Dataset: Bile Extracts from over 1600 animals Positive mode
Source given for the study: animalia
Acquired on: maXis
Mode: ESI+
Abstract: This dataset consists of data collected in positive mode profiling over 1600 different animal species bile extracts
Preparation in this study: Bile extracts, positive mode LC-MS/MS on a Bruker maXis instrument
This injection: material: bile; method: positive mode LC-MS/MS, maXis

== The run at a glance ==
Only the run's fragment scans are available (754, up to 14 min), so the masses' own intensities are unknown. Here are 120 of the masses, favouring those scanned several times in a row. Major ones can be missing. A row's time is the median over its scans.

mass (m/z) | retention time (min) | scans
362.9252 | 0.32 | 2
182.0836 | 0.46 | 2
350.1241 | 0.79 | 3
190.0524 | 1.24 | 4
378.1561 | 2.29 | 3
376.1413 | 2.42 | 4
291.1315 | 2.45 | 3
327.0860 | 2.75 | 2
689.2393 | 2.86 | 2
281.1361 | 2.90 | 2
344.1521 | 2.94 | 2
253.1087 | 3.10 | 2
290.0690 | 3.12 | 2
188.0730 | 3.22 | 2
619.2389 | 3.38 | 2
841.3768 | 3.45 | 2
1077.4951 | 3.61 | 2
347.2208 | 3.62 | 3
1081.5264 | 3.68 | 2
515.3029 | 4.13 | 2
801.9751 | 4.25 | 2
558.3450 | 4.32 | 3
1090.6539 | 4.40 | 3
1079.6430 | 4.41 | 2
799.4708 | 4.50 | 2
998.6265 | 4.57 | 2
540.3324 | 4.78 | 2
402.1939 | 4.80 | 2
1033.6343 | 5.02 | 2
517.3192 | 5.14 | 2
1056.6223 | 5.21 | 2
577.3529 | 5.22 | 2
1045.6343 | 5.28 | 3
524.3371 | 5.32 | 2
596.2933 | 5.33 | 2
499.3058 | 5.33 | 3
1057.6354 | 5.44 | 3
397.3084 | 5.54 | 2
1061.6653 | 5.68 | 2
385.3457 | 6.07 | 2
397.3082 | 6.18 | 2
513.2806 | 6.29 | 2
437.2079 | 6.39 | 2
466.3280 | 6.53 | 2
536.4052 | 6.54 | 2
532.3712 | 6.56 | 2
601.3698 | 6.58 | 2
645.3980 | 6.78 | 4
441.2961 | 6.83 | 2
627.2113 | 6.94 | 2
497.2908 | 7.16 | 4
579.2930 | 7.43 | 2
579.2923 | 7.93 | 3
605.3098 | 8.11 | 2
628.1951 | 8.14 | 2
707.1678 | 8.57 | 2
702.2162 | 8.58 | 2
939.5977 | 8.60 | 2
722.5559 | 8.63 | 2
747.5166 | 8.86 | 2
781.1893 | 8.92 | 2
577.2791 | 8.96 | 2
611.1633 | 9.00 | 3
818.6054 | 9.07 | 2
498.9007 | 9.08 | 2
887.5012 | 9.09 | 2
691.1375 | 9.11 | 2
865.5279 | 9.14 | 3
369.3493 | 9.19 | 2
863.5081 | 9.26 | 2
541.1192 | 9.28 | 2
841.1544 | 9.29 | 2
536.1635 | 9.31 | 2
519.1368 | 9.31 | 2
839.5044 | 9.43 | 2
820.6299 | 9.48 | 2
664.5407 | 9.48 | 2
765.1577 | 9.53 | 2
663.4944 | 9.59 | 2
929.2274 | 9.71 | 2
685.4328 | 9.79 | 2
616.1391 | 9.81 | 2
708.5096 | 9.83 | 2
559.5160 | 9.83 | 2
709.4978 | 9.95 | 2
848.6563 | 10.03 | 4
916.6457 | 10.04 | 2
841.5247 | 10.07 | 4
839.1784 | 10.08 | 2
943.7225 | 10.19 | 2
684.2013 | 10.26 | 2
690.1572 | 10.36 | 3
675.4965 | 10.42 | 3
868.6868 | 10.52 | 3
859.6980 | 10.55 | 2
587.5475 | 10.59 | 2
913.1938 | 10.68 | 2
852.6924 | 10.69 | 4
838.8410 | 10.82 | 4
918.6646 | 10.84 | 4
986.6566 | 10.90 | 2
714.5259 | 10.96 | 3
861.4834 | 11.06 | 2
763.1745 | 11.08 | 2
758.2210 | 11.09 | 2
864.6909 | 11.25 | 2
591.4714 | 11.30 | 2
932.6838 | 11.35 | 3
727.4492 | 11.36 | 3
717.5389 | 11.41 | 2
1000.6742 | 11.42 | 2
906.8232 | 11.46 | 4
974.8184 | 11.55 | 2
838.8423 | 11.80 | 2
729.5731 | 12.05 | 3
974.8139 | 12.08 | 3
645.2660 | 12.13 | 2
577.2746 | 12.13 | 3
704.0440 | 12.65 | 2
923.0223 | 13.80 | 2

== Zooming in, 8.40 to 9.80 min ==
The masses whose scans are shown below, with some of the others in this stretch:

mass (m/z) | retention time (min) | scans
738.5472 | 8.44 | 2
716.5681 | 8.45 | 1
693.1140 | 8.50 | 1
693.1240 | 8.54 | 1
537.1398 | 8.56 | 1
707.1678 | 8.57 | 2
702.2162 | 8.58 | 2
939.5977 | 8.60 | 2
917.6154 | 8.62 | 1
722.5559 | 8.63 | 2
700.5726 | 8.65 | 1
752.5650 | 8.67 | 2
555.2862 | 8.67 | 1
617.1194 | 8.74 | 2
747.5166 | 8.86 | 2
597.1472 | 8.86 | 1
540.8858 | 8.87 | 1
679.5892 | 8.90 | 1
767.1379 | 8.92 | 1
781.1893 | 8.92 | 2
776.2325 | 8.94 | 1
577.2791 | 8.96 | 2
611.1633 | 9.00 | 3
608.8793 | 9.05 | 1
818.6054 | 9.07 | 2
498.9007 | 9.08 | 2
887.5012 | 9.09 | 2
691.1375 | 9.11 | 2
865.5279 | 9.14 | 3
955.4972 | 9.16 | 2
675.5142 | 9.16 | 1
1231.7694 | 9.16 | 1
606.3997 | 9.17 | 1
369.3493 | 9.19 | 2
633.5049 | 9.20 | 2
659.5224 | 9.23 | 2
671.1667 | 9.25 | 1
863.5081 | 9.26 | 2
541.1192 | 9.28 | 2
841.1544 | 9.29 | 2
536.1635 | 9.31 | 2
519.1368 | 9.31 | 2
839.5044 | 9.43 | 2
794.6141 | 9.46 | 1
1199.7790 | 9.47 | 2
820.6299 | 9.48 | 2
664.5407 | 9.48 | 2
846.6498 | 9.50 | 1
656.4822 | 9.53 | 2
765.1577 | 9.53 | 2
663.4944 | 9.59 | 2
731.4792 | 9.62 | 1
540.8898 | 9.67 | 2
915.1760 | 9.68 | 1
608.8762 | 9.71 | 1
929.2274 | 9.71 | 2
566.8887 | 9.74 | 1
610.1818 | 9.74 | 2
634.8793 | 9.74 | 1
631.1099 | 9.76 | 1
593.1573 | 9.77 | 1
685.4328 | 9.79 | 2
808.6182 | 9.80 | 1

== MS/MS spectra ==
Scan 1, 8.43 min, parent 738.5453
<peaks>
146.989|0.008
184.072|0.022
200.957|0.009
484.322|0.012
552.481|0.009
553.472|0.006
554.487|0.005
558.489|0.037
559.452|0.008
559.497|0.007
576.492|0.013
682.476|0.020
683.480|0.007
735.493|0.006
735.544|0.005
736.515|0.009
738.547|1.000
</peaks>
Lipid: PC O-34:5 (C42H76NO7P, [M+H]+). Sum composition; the individual chains are not resolved.
Annotated peaks:
  184.072 C5H15NO4P+
  558.489 C36H64NO3+
  682.476 C38H69NO7P+
  738.547 precursor

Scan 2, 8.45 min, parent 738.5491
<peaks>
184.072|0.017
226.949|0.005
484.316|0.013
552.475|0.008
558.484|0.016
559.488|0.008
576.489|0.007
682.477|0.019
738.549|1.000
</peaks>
A weak lead: PC O-34:5, C42H76NO7P, [M+H]+. A better scan would help confirm this.
Annotated peaks:
  184.072 C5H15NO4P+
  484.316 C26H47NO5P+
  558.484 C36H64NO3+
  682.477 C38H69NO7P+
  738.549 precursor

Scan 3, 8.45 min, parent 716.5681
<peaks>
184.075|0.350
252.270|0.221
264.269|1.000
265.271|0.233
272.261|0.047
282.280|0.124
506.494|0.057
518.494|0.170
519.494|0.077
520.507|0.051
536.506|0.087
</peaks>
C40H77NO9, [M+H]+: HexCer 34:1;O3 or an isomer (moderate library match). (hexosylceramide).
Annotated peaks:
  184.075 C12H10NO+
  252.270 C17H34N+
  264.269 C18H34N+
  282.280 C18H36NO+
  506.494 C33H64NO2+
  520.507 C34H66NO2+
  536.506 C34H66NO3+

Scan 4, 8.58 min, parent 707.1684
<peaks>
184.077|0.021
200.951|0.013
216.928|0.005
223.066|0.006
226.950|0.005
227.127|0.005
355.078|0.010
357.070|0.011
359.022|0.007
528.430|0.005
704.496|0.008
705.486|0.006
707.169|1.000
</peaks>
Reads as siloxane background ion. A better scan would help confirm this.

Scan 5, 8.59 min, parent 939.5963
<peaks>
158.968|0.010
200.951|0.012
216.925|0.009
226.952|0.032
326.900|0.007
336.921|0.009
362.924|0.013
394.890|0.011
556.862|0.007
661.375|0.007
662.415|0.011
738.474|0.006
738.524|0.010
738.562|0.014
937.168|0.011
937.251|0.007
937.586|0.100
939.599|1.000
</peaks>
Tentative composition C51H88O13P+. A better scan would help confirm this.

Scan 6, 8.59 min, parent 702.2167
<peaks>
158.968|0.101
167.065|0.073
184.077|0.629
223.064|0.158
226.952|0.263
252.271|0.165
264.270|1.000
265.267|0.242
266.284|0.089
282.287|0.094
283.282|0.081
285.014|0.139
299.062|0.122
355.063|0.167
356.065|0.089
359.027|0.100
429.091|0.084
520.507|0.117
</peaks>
Reads as siloxane background ion. A better scan would help confirm this.

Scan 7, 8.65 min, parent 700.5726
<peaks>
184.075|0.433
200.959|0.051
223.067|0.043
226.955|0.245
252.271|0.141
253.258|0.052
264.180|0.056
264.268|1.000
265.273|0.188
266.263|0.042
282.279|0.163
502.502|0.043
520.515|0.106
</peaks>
Level 3: HexCer 18:1;O2/16:0 | C40H77NO8 | [M+H]+. Double-bond positions are not determined.
Annotated peaks:
  264.180 C12H26NO5+
  264.268 C18H34N+
  282.279 C18H36NO+
  502.502 C34H64NO+

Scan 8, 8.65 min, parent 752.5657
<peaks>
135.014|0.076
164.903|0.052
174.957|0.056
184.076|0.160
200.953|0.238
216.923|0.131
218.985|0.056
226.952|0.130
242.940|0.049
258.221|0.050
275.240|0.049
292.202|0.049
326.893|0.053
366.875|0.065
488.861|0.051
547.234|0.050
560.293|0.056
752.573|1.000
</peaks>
Tentative composition C42H79N3O6P+. This ion alone may not settle the call.

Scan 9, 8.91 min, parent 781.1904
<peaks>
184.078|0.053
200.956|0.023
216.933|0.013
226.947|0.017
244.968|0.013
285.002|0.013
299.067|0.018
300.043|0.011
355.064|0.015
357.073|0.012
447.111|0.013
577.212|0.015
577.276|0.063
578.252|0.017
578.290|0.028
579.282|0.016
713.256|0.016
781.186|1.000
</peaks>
Reads as siloxane background ion. A better scan would help confirm this.

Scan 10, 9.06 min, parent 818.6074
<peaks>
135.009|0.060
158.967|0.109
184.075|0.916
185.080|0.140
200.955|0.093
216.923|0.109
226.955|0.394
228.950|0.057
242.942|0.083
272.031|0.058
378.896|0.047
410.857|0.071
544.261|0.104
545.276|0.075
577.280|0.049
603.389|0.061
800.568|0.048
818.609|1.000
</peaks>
Lipid: PC O-40:7 (C48H84NO7P, [M+H]+). Sum composition; the individual chains are not resolved.
Annotated peaks:
  158.967 CH4O7P+
  184.075 C12H10NO+
  272.031 C10H11NO6P+
  818.609 precursor

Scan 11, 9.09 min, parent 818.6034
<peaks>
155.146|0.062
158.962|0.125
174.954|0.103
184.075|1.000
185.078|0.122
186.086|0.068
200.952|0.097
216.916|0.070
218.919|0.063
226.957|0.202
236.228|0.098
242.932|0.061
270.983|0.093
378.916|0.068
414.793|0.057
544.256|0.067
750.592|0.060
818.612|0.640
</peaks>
Likely formula C48H84NO7P ([M+H]+, ion C48H85NO7P+). Class: Glycerophospholipids.

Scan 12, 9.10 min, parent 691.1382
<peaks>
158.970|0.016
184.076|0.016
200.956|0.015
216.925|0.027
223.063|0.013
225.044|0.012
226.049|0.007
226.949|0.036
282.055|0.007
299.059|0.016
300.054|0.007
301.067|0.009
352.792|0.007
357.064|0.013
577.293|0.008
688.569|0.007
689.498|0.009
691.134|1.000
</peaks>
Reads as inorganic or metal-containing ion. A better scan would help confirm this.

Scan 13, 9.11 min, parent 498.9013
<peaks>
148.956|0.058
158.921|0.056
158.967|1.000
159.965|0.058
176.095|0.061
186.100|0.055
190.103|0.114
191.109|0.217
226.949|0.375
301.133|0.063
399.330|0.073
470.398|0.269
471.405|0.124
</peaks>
Reads as salt cluster ion. A better scan would help confirm this.

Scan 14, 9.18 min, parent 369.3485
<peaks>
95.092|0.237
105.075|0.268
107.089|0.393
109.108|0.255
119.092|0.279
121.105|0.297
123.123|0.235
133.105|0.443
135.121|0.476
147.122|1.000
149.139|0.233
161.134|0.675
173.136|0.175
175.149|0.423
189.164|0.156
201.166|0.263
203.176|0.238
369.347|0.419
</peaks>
Tentative composition C27H45+. Some main peaks are unassigned, so the spectrum may be mixed.

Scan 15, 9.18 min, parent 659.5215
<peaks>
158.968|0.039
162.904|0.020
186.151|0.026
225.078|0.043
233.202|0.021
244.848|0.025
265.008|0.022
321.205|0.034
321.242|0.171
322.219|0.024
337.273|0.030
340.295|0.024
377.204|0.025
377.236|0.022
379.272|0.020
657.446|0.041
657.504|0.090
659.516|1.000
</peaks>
Ion formula C39H72NaO6+; adduct and structure open. A better scan would help confirm this.

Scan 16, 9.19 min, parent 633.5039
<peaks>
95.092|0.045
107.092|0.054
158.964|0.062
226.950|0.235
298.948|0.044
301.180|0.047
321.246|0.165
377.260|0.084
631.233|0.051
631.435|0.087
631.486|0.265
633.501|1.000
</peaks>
Ion formula C37H70NaO6+; adduct and structure open. A better scan would help confirm this.

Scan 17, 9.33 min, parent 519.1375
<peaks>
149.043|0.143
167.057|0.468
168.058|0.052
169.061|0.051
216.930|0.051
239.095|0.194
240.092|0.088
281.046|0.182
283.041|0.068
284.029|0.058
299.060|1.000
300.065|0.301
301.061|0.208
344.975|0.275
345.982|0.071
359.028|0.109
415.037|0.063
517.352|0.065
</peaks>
Reads as siloxane background ion.

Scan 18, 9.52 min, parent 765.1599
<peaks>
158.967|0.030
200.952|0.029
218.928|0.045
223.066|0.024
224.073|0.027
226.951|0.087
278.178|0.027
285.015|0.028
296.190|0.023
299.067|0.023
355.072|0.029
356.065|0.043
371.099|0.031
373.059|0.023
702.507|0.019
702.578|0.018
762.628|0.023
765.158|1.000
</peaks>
Reads as siloxane background ion. A better scan would help confirm this.

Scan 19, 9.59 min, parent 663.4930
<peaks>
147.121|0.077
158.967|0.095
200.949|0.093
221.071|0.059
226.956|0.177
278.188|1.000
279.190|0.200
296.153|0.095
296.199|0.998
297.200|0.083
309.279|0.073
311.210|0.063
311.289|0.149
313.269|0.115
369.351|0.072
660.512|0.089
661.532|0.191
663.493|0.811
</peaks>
Tentative composition C36H72O8P+. A better scan would help confirm this.
Annotated peaks:
  309.279 C20H37O2+
  663.493 precursor

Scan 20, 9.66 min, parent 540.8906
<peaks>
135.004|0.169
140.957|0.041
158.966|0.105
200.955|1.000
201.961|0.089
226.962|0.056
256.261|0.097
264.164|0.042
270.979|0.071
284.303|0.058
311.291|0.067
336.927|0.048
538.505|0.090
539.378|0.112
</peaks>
Reads as inorganic or metal-containing ion.

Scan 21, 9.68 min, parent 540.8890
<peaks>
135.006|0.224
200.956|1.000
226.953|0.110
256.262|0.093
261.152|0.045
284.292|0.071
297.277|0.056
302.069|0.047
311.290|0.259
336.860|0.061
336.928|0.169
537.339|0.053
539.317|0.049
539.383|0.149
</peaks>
Reads as inorganic or metal-containing ion.

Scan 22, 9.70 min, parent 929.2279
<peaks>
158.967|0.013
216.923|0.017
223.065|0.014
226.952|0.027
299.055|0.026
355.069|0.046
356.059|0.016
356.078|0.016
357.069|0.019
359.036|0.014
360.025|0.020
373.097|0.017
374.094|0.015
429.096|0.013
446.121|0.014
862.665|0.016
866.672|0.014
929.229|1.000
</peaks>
Reads as siloxane background ion. A better scan would help confirm this.

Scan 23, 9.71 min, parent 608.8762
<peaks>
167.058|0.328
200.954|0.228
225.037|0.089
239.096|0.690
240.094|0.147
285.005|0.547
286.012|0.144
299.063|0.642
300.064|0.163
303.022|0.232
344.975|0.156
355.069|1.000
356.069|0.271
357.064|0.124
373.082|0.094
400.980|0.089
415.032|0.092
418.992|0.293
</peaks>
Likely salt cluster ion: C7H9N2O18Na7K+.

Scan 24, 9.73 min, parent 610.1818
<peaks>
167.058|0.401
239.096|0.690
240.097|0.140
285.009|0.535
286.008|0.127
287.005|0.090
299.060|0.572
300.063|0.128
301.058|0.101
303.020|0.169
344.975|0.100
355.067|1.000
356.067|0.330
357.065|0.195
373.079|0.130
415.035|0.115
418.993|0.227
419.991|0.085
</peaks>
Reads as siloxane background ion.

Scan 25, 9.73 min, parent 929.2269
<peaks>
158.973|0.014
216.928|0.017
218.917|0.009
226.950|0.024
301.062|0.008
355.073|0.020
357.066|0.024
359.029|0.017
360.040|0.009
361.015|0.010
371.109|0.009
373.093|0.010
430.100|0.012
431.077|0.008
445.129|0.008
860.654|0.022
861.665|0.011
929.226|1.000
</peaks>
Reads as siloxane background ion. A better scan would help confirm this.

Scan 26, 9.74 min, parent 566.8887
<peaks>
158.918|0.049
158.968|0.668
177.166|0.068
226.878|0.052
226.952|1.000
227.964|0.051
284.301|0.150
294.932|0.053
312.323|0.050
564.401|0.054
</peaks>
Reads as salt cluster ion.

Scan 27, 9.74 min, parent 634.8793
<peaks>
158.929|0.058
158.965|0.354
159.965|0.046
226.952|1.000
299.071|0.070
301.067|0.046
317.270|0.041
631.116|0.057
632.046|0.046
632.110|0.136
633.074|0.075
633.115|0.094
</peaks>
Reads as salt cluster ion.

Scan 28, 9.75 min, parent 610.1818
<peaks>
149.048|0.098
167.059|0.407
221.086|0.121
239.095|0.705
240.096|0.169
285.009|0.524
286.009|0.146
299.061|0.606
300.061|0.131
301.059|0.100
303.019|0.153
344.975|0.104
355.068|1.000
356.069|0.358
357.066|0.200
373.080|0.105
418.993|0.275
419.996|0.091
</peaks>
Reads as siloxane background ion. A better scan would help confirm this.

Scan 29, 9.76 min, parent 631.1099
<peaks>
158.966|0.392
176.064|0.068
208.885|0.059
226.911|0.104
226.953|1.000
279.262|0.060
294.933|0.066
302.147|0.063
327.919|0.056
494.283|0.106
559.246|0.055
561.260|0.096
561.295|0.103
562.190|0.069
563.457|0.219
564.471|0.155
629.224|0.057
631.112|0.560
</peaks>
Reads as inorganic or metal-containing ion. A better scan would help confirm this.

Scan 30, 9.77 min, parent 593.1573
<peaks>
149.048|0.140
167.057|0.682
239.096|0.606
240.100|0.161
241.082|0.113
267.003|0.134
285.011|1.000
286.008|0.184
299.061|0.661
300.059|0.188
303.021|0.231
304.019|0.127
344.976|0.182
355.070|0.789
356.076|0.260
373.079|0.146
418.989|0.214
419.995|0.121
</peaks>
Reads as siloxane background ion.

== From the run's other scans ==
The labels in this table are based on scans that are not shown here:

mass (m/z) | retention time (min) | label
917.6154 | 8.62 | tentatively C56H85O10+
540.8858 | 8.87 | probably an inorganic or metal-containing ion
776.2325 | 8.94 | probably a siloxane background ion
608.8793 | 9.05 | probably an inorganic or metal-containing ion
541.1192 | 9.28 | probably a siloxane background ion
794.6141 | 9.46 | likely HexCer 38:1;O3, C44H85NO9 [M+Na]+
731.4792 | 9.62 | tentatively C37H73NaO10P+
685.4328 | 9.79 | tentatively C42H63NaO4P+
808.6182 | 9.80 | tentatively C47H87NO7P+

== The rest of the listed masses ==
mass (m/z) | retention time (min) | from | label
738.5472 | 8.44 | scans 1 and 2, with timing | PC O-34:5, C42H76NO7P [M+H]+, though it may just be [M+Na]+ of the molecule that gives 716.5681 (tentatively HexCer 34:1;O3 or an isomer)
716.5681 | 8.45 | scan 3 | tentatively HexCer 34:1;O3 or an isomer, C40H77NO9 [M+H]+
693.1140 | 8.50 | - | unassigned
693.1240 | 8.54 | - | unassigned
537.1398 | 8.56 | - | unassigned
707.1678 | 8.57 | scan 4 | probably a siloxane background ion
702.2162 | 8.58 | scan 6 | probably a siloxane background ion
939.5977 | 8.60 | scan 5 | tentatively C51H88O13P+
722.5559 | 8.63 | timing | probably [M+Na]+ of the molecule that gives 700.5726 (HexCer 18:1;O2/16:0)
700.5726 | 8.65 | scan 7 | HexCer 18:1;O2/16:0, C40H77NO8 [M+H]+
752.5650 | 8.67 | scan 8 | tentatively C42H79N3O6P+
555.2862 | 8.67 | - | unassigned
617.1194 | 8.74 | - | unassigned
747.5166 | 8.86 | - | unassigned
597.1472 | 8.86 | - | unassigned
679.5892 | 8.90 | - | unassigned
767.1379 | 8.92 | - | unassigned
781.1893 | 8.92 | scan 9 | probably a siloxane background ion
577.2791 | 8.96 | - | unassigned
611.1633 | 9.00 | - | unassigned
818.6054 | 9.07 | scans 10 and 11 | PC O-40:7, C48H84NO7P [M+H]+
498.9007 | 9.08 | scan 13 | probably a salt cluster ion
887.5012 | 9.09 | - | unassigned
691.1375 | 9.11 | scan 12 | probably an inorganic or metal-containing ion
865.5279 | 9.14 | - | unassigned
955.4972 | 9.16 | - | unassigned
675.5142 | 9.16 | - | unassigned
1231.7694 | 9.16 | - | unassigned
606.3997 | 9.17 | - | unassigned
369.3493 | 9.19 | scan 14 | tentatively C27H45+ (the spectrum may be mixed)
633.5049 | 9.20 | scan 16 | probably C37H70NaO6+
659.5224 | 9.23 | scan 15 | probably C39H72NaO6+
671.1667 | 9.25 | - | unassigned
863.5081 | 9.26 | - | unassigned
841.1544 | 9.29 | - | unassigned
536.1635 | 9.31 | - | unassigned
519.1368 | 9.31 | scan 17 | probably a siloxane background ion
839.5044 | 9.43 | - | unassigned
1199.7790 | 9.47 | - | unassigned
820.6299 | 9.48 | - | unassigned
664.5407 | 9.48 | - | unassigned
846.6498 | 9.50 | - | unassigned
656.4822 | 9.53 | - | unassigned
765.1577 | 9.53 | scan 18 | probably a siloxane background ion
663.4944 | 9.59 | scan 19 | tentatively C36H72O8P+
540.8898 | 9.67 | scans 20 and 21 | probably an inorganic or metal-containing ion
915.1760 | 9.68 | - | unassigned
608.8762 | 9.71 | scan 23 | probably a salt cluster ion
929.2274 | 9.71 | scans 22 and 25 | probably a siloxane background ion
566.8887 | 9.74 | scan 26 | probably a salt cluster ion
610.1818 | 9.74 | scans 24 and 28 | probably a siloxane background ion
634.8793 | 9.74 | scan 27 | probably a salt cluster ion
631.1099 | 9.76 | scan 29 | probably an inorganic or metal-containing ion
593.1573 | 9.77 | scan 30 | probably a siloxane background ion

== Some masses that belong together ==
- At 8.65 min, 2 masses probably come from one molecule, HexCer 18:1;O2/16:0 (C40H77NO8): 700.5726 [M+H]+ and 722.5559 [M+Na]+.